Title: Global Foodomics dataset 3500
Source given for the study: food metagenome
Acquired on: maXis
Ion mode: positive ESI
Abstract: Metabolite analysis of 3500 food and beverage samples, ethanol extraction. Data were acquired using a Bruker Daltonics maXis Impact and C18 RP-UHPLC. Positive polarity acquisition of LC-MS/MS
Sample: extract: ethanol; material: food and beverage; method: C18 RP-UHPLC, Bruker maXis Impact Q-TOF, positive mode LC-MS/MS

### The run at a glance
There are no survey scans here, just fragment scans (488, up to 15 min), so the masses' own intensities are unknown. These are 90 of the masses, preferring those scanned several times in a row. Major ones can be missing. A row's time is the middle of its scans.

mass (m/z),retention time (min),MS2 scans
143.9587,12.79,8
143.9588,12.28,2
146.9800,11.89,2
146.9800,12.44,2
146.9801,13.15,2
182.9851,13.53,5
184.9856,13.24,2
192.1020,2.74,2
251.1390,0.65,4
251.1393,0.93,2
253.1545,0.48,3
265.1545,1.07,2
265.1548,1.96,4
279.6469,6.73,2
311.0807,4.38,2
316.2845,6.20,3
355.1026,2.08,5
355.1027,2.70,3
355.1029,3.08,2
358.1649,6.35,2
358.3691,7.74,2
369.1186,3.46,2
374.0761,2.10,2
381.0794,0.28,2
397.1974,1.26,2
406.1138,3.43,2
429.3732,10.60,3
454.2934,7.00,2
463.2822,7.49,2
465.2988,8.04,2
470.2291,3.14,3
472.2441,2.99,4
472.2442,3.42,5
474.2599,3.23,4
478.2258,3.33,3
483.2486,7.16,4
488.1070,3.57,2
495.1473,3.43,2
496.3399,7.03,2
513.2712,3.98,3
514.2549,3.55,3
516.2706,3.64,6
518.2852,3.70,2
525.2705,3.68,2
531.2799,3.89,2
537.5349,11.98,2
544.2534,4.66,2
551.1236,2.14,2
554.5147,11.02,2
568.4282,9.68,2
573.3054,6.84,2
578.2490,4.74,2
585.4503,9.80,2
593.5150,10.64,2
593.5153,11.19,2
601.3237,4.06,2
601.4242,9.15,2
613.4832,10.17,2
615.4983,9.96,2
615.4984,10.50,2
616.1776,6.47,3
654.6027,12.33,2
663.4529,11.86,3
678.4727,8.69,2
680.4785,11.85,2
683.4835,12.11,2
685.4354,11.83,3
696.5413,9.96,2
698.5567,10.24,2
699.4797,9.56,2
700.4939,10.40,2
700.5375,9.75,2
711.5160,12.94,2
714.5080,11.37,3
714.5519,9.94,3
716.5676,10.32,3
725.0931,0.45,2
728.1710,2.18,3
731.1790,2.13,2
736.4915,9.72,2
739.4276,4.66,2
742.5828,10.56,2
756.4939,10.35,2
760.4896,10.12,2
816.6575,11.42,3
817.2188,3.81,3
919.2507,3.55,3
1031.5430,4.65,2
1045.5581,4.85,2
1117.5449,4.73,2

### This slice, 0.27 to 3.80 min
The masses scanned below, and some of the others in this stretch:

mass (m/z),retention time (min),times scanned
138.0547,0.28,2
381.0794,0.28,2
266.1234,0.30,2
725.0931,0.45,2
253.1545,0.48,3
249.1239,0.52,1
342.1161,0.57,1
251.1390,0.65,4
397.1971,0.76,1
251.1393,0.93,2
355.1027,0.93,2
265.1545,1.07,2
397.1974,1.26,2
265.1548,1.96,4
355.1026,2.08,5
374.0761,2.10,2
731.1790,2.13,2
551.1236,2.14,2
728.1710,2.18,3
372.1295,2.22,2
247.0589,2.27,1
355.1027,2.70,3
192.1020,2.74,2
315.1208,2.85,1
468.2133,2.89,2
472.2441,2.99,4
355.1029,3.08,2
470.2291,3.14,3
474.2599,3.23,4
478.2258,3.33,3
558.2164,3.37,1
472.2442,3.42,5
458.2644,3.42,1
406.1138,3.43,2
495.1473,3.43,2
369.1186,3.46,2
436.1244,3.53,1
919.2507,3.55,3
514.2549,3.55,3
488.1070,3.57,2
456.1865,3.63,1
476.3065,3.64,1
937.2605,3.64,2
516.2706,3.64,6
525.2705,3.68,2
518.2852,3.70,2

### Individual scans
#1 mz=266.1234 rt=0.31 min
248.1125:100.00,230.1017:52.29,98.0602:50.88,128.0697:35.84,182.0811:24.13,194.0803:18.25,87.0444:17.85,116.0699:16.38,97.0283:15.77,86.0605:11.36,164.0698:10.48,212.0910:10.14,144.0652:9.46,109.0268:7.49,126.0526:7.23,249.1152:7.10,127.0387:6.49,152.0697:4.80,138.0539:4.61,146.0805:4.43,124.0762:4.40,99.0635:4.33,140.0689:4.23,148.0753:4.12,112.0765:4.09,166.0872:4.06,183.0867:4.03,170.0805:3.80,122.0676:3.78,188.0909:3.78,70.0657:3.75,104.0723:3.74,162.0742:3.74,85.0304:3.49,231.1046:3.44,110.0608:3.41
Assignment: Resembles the [M+H]+ spectrum of a known compound (O=CC(NCC(O)C(O)CO)C(O)C(O)C(O)CO, m/z 284.1340); the precursor differs by -H2O. That gives C10H20NO7+. Treat the relationship as a lead only.
Peak assignments: 86.0605 = C4H8NO+; 87.0444 = C4H7O2+; 97.0283 = C5H5O2+; 98.0602 = C5H8NO+; 110.0608 = C6H8NO+; 116.0699 = C5H10NO2+; 127.0387 = C6H7O3+; 128.0697 = C6H10NO2+; 138.0539 = C7H8NO2+; 144.0652 = C6H10NO3+; 146.0805 = C6H12NO3+; 152.0697 = C8H10NO2+; 164.0698 = C9H10NO2+; 170.0805 = C8H12NO3+; 182.0811 = C9H12NO3+; 188.0909 = C8H14NO4+ loss of C2H6O3; 194.0803 = C10H12NO3+; 212.0910 = C10H14NO4+ loss of 3 H2O; 230.1017 = C10H16NO5+ loss of 2 H2O; 248.1125 = C10H18NO6+ loss of H2O

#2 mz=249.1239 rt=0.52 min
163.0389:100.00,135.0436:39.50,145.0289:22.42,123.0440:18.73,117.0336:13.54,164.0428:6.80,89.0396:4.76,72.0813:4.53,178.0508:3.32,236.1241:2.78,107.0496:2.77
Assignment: Best ion formula, uncertain: C13H17N2O3+. This ion alone may not settle the call.
Peak assignments: 72.0813 = C4H10N+; 117.0336 = C8H5O+; 123.0440 = C7H7O2+; 135.0436 = C8H7O2+; 145.0289 = C9H5O2+; 163.0389 = C9H7O3+ loss of C4H10N2

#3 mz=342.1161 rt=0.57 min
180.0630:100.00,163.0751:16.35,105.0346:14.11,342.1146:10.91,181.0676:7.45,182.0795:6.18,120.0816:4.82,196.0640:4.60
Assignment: Best ion formula, uncertain: C13H21NNaO8+.
Peak assignments: 120.0816 = C8H10N+; 163.0751 = C10H11O2+; 180.0630 = C7H11NNaO3+; 182.0795 = C7H13NNaO3+; 342.1146 = precursor

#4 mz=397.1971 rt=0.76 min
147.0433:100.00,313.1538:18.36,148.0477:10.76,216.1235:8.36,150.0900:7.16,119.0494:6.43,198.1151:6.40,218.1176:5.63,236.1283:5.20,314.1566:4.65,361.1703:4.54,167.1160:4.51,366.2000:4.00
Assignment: C19H29N2O7+; most likely C19H28N2O7 as [M+H]+. No structure assigned. Class: Cinnamic acids and derivatives.
Chance of each structure for C19H28N2O7 [M+H]+: 0.22 O=C(C=Cc1ccc(O)cc1)NCCCCNCC(=O)C(O)C(O)C(O)CO (in silico); 0.78 something else
Peak assignments: 119.0494 = C8H7O+; 147.0433 = C9H7O2+; 216.1235 = C10H18NO4+; 218.1176 = C13H16NO2+; 236.1283 = C13H18NO3+; 313.1538 = C18H21N2O3+

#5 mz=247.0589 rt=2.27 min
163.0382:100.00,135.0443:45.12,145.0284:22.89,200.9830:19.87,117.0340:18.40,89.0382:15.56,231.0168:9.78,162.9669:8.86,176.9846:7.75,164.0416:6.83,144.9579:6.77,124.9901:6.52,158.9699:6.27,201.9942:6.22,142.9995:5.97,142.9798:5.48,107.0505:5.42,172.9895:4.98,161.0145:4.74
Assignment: Best ion formula, uncertain: C11H12NaO5+. This ion alone may not settle the call.
Peak assignments: 89.0382 = C7H5+; 117.0340 = C8H5O+; 135.0443 = C8H7O2+; 145.0284 = C9H5O2+; 163.0382 = C9H7O3+ loss of C2H5NaO2

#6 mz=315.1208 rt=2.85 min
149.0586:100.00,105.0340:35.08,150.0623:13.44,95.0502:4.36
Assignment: Ion formula C16H20NaO5+; adduct and structure open. This ion alone may not settle the call.
Peak assignments: 105.0340 = C7H5O+; 149.0586 = C9H9O2+

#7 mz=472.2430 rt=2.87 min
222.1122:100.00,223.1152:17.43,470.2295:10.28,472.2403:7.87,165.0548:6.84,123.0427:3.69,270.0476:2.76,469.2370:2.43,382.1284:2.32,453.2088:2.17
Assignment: C25H34N3O6+; most likely C25H33N3O6 as [M+H]+. No structure assigned. Class: Phenols.
Chance of each structure for C25H33N3O6 [M+H]+: 0.48 O=C(C=Cc1ccc(O)c(O)c1)NCCCCNCCCNC(=O)CCc1ccc(O)c(O)c1; 0.52 something else
Peak assignments: 165.0548 = C9H9O3+; 222.1122 = C12H16NO3+; 472.2403 = precursor

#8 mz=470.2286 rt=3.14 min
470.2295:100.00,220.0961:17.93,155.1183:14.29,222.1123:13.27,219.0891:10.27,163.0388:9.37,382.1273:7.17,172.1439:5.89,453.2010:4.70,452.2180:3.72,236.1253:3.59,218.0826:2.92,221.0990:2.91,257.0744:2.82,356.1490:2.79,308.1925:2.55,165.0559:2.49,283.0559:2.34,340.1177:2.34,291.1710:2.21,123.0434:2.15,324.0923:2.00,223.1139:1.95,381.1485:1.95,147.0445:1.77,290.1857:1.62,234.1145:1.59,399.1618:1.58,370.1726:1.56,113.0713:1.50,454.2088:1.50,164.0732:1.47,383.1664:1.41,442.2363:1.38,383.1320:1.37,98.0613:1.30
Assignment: C25H32N3O6+; most likely C25H31N3O6 as [M+H]+. No structure assigned.
Peak assignments: 113.0713 = C5H9N2O+; 123.0434 = C7H7O2+; 147.0445 = C9H7O2+; 155.1183 = C8H15N2O+; 163.0388 = C9H7O3+; 172.1439 = C8H18N3O+; 219.0891 = C12H13NO3+•; 220.0961 = C12H14NO3+; 222.1123 = C12H16NO3+; 290.1857 = C16H24N3O2+; 291.1710 = C16H23N2O3+; 340.1177 = C19H18NO5+; 356.1490 = C20H22NO5+; 382.1273 = C21H20NO6+ loss of C4H12N2; 452.2180 = C25H30N3O5+ loss of H2O; 453.2010 = C25H29N2O6+ loss of NH3; 470.2295 = precursor

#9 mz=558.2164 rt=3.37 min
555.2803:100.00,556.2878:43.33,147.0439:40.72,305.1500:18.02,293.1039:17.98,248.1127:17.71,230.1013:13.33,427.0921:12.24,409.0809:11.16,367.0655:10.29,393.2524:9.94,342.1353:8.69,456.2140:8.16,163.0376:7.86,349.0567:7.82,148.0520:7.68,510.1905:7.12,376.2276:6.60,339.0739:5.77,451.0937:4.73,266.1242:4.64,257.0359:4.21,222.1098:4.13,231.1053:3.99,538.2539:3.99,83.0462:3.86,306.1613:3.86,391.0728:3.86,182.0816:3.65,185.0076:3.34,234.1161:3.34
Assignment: Best ion formula, uncertain: C25H36NO13+. This scan alone may not settle the call. Much of the strong signal is not assigned to this ion.

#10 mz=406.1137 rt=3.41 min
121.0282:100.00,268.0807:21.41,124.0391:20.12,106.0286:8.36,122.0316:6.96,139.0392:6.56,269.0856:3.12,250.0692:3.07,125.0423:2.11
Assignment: Ion formula C19H20NO9+; adduct and structure open.
Peak assignments: 106.0286 = C6H4NO+; 121.0282 = C7H5O2+; 124.0391 = C6H6NO2+; 139.0392 = C7H7O3+; 268.0807 = C12H14NO6+

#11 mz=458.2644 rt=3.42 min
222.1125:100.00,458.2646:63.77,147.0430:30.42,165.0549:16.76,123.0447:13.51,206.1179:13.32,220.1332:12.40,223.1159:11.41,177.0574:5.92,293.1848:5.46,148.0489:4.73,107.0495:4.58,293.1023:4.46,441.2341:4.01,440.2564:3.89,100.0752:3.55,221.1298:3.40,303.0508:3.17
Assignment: C25H36N3O5+; most likely C25H35N3O5 as [M+H]+. No structure assigned. Class: Phenols.
Chance of each structure for C25H35N3O5 [M+H]+: 0.06 NCCCCN(CCCNC(=O)CCc1ccc(O)c(O)c1)C(=O)CCc1ccc(O)cc1 (in silico); 0.05 O=C(CCc1ccc(O)cc1)NCCCCNCCCNC(=O)CCc1ccc(O)c(O)c1 (in silico); 0.89 something else
Peak assignments: 107.0495 = C7H7O+; 123.0447 = C7H7O2+; 165.0549 = C9H9O3+; 206.1179 = C12H16NO2+; 220.1332 = C13H18NO2+; 222.1125 = C12H16NO3+; 293.1848 = C16H25N2O3+; 458.2646 = precursor

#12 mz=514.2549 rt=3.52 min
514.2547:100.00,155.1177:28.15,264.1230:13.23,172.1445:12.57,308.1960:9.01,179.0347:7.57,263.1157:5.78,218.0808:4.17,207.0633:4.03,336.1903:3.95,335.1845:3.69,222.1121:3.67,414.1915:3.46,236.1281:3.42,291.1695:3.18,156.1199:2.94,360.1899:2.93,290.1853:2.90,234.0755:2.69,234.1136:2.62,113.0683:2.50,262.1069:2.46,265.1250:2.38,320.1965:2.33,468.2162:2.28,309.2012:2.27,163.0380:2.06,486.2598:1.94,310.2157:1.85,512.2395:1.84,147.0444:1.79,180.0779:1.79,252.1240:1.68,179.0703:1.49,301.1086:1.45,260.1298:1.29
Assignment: C27H36N3O7+; most likely C27H35N3O7 as [M+H]+. No structure assigned.
Peak assignments: 147.0444 = C9H7O2+; 155.1177 = C8H15N2O+; 163.0380 = C9H7O3+; 172.1445 = C8H18N3O+; 179.0347 = C9H7O4+; 179.0703 = C10H11O3+; 207.0633 = C9H9N3O3+•; 218.0808 = C12H12NO3+; 222.1121 = C12H16NO3+; 234.0755 = C12H12NO4+; 236.1281 = C13H18NO3+; 252.1240 = C13H18NO4+; 262.1069 = C14H16NO4+; 263.1157 = C14H17NO4+•; 264.1230 = C14H18NO4+; 290.1853 = C16H24N3O2+; 291.1695 = C16H23N2O3+; 308.1960 = C16H26N3O3+; 310.2157 = C21H28NO+; 320.1965 = C17H26N3O3+; 335.1845 = C19H27O5+; 336.1903 = C17H26N3O4+; 360.1899 = C19H26N3O4+; 414.1915 = C23H28NO6+; 486.2598 = C26H36N3O6+ loss of CO; 514.2547 = precursor

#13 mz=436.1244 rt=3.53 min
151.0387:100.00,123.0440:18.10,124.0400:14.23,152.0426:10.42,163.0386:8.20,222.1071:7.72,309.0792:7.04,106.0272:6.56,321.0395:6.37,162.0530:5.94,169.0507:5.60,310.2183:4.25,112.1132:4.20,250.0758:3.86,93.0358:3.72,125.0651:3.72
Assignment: Fragments with one fitting formula: 169.0507 C9H5N4+, 124.0400 C6H6NO2+, 123.0440 C7H7O2+.

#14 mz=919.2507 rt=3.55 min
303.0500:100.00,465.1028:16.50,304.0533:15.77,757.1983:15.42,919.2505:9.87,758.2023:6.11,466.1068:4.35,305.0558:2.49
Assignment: [M]+ of C42H47O23; a weak lead is Delphinidin-3-coumaroyl rutinoside-5-glucoside, CC1OC(OCC2OC(Oc3cc4c(OC5OC(CO)C(O)C(O)C5O)cc(O)cc4[o+]c3-c3cc(O)c(O)c(O)c3)C(O)C(O)C2O)C(O)C(O)C1OC(=O)C=Cc1ccc(O)cc1 or something close to it. Class: Flavonoids.
Peak assignments: 303.0500 = C15H11O7+; 465.1028 = C21H21O12+; 757.1983 = C36H37O18+; 919.2505 = precursor

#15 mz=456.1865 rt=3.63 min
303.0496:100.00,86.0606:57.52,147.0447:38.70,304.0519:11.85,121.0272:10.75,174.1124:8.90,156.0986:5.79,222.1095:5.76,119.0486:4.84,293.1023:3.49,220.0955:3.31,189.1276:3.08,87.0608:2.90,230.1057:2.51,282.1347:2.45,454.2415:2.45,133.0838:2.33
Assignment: Fragments with one fitting formula: 174.1124 C8H16NO3+, 86.0606 C4H8NO+.

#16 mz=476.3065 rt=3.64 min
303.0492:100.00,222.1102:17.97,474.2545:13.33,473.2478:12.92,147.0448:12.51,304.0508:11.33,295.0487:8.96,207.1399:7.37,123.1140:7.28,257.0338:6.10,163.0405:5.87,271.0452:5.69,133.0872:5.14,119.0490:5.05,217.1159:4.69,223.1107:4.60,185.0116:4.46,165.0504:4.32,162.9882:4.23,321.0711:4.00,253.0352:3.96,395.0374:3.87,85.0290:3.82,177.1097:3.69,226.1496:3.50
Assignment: Ion formula C20H46NO11+; adduct and structure open. This scan alone may not settle the call. Much of the strong signal is not assigned to this ion.

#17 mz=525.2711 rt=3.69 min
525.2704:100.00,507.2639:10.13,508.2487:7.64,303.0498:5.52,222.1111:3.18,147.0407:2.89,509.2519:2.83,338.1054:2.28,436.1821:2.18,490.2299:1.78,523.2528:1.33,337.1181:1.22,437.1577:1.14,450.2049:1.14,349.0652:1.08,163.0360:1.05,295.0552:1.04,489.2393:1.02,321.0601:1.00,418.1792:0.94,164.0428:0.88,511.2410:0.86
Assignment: Best ion formula, uncertain: C28H37N4O6+. This ion alone may not settle the call.

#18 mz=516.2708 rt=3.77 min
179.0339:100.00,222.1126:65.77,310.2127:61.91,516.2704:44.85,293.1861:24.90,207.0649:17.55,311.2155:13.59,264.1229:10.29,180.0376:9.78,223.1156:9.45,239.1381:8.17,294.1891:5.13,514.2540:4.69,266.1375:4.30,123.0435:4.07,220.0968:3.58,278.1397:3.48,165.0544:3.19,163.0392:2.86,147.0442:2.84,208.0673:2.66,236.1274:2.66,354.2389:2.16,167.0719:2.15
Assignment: C27H38N3O7+; most likely C27H37N3O7 as [M+H]+. No structure assigned. Class: Phenols.
Chance of each structure for C27H37N3O7 [M+H]+: 0.11 COc1cc(C=CC(=O)NCCCCNCCCNC(=O)CCc2ccc(O)c(O)c2)cc(OC)c1O (in silico); 0.04 COc1cc(C=CC(=O)NCCCNCCCCNC(=O)CCc2ccc(O)c(O)c2)cc(OC)c1O (in silico); 0.85 something else
Peak assignments: 123.0435 = C7H7O2+; 179.0339 = C9H7O4+; 207.0649 = C11H11O4+; 222.1126 = C12H16NO3+; 239.1381 = C12H19N2O3+; 264.1229 = C14H18NO4+; 266.1375 = C14H20NO4+; 293.1861 = C16H25N2O3+; 310.2127 = C16H28N3O3+; 516.2704 = precursor

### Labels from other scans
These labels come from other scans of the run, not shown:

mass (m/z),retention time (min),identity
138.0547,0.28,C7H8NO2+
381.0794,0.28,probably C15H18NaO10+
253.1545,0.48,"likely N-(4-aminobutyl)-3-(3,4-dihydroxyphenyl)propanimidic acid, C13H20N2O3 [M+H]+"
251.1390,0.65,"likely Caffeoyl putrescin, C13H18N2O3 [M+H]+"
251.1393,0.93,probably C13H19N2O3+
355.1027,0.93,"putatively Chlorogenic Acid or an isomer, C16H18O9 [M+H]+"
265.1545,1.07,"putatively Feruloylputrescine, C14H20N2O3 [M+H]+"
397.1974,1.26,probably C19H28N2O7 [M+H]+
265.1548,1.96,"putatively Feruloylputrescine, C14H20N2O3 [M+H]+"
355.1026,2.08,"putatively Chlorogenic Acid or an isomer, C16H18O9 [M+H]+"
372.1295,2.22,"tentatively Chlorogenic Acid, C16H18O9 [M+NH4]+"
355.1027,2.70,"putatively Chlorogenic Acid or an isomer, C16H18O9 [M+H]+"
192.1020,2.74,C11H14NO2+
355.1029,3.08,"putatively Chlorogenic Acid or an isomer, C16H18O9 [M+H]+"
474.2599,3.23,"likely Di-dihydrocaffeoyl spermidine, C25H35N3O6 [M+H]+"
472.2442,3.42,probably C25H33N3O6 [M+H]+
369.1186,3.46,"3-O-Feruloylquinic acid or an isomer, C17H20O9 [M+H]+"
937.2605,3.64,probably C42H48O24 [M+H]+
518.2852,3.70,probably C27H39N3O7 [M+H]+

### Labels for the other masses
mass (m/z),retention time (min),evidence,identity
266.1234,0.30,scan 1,C10H20NO7+
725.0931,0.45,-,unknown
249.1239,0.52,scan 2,tentatively C13H17N2O3+
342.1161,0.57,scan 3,tentatively C13H21NNaO8+
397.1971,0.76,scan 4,probably C19H28N2O7 [M+H]+
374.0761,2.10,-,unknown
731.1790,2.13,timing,probably [2M+Na]+ of the molecule that gives 355.1026 (putatively Chlorogenic Acid or an isomer)
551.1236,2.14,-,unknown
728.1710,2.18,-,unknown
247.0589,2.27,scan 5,tentatively C11H12NaO5+
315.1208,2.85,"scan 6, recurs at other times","probably C16H20NaO5+ (perhaps background, or a peak's tail)"
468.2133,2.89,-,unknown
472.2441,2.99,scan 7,probably C25H33N3O6 [M+H]+
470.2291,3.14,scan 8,probably C25H31N3O6 [M+H]+
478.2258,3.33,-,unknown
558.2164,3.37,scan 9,tentatively C25H36NO13+ (the spectrum may be mixed)
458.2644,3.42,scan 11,probably C25H35N3O5 [M+H]+
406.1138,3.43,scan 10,C19H20NO9+
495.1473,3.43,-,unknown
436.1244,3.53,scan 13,unknown
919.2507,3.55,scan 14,"tentatively Delphinidin-3-coumaroyl rutinoside-5-glucoside or an isomer, C42H47O23 [M]+"
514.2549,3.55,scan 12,probably C27H35N3O7 [M+H]+
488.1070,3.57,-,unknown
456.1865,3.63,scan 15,unknown
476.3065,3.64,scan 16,probably C20H46NO11+ (the spectrum may be mixed)
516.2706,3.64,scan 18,probably C27H37N3O7 [M+H]+
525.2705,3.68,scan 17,tentatively C28H37N4O6+

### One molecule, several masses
- At 2.08 min, 2 masses probably come from one molecule, putatively Chlorogenic Acid or an isomer (C16H18O9): 355.1026 [M+H]+ and 731.1790 [2M+Na]+.